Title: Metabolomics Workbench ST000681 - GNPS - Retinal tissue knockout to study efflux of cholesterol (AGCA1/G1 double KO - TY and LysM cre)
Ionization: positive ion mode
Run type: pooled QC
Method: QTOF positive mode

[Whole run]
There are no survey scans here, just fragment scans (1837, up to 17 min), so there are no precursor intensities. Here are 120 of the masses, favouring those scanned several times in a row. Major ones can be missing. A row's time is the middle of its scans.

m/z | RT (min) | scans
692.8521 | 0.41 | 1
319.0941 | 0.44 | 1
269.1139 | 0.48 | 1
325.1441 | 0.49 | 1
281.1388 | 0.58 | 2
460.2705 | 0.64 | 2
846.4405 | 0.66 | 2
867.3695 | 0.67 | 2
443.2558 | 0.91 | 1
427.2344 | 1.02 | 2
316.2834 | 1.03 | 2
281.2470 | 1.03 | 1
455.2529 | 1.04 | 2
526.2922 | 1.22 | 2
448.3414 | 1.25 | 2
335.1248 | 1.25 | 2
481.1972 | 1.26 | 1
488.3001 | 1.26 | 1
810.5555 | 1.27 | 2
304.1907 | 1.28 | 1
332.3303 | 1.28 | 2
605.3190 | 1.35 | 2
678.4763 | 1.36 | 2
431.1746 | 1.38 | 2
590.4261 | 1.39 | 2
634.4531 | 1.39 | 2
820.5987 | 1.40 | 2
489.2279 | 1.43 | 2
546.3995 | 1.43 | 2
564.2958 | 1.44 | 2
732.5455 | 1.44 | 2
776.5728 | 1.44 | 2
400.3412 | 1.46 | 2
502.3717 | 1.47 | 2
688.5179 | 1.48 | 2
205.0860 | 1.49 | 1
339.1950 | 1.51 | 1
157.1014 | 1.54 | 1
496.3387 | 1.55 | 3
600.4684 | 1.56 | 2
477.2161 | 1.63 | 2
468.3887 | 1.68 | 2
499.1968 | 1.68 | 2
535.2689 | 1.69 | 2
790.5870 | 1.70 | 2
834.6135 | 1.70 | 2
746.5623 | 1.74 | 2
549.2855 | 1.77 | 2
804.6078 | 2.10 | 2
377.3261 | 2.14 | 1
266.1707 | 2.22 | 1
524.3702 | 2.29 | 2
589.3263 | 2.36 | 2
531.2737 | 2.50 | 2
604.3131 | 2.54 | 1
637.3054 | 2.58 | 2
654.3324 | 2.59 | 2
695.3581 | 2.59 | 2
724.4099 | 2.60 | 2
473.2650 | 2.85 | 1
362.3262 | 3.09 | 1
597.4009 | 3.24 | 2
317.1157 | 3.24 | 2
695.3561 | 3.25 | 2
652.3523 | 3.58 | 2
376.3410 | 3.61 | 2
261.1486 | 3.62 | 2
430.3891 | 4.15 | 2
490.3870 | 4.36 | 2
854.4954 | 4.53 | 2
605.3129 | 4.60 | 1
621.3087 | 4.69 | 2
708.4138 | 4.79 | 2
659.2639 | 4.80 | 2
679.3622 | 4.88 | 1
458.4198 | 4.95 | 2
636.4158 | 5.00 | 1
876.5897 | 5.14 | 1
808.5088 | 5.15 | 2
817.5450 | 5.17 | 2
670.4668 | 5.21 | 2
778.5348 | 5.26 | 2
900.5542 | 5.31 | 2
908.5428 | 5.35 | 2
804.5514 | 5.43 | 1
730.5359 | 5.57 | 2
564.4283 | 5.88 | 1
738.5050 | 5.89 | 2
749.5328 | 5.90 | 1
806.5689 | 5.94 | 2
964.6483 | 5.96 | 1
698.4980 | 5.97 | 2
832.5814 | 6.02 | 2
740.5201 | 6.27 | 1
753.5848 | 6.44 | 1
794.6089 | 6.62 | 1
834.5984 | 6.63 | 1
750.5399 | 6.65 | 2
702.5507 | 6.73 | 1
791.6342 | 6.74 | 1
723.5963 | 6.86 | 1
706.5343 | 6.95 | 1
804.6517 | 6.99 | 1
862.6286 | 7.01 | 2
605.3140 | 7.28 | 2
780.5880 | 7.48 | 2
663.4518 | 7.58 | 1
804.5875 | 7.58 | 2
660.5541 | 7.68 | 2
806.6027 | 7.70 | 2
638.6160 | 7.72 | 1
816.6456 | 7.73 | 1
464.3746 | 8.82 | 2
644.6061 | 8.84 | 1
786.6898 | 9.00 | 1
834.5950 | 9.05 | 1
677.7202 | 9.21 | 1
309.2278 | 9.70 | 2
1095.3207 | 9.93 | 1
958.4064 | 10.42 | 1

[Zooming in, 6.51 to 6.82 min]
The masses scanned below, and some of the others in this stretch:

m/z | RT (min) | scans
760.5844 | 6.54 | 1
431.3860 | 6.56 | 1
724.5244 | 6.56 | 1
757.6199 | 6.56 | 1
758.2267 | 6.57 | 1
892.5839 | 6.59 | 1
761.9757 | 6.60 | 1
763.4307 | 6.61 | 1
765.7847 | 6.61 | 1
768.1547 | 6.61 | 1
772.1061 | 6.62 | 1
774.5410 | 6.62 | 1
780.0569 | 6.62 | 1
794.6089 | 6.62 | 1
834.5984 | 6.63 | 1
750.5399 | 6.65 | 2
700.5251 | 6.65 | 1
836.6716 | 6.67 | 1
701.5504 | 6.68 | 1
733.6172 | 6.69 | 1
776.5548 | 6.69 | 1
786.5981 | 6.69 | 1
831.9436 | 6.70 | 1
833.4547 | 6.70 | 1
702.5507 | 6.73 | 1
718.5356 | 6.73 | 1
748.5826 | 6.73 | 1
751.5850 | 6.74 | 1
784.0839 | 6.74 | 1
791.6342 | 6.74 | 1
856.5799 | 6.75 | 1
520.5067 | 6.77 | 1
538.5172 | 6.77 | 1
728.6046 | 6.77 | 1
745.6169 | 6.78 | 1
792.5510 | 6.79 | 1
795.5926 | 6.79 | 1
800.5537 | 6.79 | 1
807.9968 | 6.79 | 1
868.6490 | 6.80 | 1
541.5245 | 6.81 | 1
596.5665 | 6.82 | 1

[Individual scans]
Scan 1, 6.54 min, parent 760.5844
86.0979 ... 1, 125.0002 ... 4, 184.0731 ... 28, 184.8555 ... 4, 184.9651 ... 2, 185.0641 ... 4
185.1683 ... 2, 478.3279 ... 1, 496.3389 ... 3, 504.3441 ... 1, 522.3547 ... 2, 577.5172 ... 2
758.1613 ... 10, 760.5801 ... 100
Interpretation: phosphatidylcholine; PC 34:1; C42H82NO8P; [M+H]+. Only the total of carbons and double bonds is known.

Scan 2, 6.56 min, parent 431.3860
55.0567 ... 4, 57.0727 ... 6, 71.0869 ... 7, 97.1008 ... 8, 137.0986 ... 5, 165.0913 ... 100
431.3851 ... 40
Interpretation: Tentatively alpha-Tocopherol, Cc1c(C)c2c(c(C)c1O)CCC(C)(CCCC(C)CCCC(C)CCCC(C)C)O2 or a related isomer (C29H50O2, [M+H]+). Estimated probability 0.63. Class: Prenol lipids.

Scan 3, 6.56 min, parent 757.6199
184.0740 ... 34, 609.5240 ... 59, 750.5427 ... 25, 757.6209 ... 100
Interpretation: SM 38:2;O2, C43H85N2O6P, [M+H]+; sphingomyelin by its class-specific fragments.

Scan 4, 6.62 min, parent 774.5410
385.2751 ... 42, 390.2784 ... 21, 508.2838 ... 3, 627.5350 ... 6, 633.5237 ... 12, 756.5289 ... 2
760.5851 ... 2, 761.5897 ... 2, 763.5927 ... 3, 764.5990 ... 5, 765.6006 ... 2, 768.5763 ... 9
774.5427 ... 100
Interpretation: Ion formula C45H77NO7P+; adduct and structure open. Estimated probability 1.00. Class: Glycerophospholipids.

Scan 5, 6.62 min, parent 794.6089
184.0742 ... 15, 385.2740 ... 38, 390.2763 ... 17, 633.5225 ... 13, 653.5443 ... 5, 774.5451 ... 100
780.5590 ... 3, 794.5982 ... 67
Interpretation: Best ion formula, uncertain: C46H85NO7P+. A better scan would help confirm this.

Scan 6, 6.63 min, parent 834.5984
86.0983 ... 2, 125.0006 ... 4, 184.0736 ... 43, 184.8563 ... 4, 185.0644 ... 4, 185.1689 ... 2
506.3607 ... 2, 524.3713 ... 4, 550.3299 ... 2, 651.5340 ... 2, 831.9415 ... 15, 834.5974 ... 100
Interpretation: Level 3: PC 40:6 | C48H84NO8P | [M+H]+.

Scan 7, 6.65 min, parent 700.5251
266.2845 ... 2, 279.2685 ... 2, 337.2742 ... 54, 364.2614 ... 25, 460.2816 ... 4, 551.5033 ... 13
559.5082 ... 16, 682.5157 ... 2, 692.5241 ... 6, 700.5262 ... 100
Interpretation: C39H75NO7P+; most likely C39H74NO7P as [M+H]+. No structure assigned. Estimated probability 0.99. Class: Glycerophospholipids.

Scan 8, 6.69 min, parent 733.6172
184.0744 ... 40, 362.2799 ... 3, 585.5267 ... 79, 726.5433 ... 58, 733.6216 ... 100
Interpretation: SM 36:0;O2, C41H85N2O6P, [M+H]+; sphingomyelin by its class-specific fragments.

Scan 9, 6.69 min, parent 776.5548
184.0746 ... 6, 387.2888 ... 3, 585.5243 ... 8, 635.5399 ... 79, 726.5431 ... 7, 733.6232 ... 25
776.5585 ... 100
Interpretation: Ion formula C45H79NO7P+; adduct and structure open. Estimated probability 0.99. Class: Glycerophospholipids.

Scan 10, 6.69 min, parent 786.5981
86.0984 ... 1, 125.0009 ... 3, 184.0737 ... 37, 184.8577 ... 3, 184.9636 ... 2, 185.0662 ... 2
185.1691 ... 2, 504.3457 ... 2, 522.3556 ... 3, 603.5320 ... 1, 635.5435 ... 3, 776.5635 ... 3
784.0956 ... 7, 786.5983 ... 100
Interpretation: phosphatidylcholine; PC 36:2; C44H84NO8P; [M+H]+. Sum composition; the individual chains are not resolved.

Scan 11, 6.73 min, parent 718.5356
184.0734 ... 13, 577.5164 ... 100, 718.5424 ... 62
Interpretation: Ion formula C39H77NO8P+; adduct and structure open.

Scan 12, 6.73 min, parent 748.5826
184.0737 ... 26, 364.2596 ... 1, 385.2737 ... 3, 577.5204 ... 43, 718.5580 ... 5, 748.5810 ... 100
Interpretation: phosphatidylcholine; PC 33:0; C41H82NO8P; [M+H]+.

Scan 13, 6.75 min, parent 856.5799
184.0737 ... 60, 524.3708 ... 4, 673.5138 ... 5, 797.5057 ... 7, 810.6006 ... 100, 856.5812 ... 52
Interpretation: Best ion formula, uncertain: C48H84NNaO8P+.

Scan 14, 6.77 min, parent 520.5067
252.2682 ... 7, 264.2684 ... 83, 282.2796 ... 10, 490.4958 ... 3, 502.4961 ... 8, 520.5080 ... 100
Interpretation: Ion formula C34H66NO2+; adduct and structure open. Estimated probability 1.00. Class: Sphingolipids.

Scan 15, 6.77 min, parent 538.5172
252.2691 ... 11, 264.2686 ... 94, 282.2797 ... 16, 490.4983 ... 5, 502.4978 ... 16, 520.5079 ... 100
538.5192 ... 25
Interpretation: Level 3: Cer 18:1;O2/16:0 | C34H67NO3 | [M+H]+.

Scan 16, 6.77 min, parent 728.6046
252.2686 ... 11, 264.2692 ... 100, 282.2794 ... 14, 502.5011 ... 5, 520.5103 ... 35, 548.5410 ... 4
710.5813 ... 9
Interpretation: Level 3: HexCer 18:1;O2/18:0 | C42H81NO8 | [M+H]+. Double-bond positions are not determined.

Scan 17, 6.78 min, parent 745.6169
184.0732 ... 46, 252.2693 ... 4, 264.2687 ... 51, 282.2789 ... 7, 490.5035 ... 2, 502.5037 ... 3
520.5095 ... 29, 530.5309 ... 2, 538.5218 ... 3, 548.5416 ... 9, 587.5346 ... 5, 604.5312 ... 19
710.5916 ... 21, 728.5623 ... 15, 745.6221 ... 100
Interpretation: sphingomyelin; SM 37:1;O2; C42H85N2O6P; [M+H]+.

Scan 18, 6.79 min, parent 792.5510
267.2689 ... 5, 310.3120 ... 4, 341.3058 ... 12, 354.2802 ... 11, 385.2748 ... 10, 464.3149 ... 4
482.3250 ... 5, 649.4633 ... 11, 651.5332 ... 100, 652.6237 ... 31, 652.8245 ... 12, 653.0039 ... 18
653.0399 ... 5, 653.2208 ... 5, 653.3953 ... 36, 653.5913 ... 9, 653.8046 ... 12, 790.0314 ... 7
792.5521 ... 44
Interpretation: Elutes with scan 12, and together they fit one molecule, C41H82NO8P, as [M+H]+ there and [M+2Na-H]+ here. From this scan alone: PE 40:6, C45H78NO8P, [M+H]+; phosphatidylethanolamine by its class-specific fragments.

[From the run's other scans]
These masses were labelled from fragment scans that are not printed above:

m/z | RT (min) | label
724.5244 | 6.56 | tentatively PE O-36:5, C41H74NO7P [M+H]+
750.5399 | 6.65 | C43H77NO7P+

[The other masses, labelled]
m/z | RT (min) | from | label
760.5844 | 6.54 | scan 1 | PC 34:1, C42H82NO8P [M+H]+
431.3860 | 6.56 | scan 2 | tentatively alpha-Tocopherol or an isomer, C29H50O2 [M+H]+
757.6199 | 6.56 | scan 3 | SM 38:2;O2, C43H85N2O6P [M+H]+
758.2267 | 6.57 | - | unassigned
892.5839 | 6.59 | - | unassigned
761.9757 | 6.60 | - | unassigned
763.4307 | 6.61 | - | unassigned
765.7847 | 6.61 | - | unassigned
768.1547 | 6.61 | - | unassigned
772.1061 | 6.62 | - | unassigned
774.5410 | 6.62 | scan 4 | C45H77NO7P+
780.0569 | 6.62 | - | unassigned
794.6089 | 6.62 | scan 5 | tentatively C46H85NO7P+
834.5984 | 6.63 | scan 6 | PC 40:6, C48H84NO8P [M+H]+
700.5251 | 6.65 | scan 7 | probably C39H74NO7P [M+H]+
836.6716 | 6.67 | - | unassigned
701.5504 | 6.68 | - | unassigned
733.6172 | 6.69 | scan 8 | SM 36:0;O2, C41H85N2O6P [M+H]+
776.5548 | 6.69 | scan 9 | C45H79NO7P+
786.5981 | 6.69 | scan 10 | PC 36:2, C44H84NO8P [M+H]+
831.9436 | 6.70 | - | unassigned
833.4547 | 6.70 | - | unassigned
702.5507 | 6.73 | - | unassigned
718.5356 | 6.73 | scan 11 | probably C39H77NO8P+
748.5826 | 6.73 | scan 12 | PC 33:0, C41H82NO8P [M+H]+
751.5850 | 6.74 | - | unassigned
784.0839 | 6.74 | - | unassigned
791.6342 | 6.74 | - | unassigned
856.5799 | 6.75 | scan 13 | tentatively C48H84NNaO8P+
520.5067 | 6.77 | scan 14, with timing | probably [M+H-H2O]+ of the molecule that gives 538.5172 (Cer 18:1;O2/16:0)
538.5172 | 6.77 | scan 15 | Cer 18:1;O2/16:0, C34H67NO3 [M+H]+
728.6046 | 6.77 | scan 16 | HexCer 18:1;O2/18:0, C42H81NO8 [M+H]+
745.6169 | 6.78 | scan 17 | SM 37:1;O2, C42H85N2O6P [M+H]+
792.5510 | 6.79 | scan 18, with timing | PE 40:6, C45H78NO8P [M+H]+, though it may just be [M+2Na-H]+ of the molecule that gives 748.5826 (PC 33:0)
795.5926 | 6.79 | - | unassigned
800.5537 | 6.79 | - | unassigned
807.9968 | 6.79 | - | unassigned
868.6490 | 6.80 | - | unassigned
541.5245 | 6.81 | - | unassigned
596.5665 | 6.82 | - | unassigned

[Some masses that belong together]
- At 6.77 min, 2 masses probably come from one molecule, Cer 18:1;O2/16:0 (C34H67NO3): 538.5172 [M+H]+ and 520.5067 [M+H-H2O]+.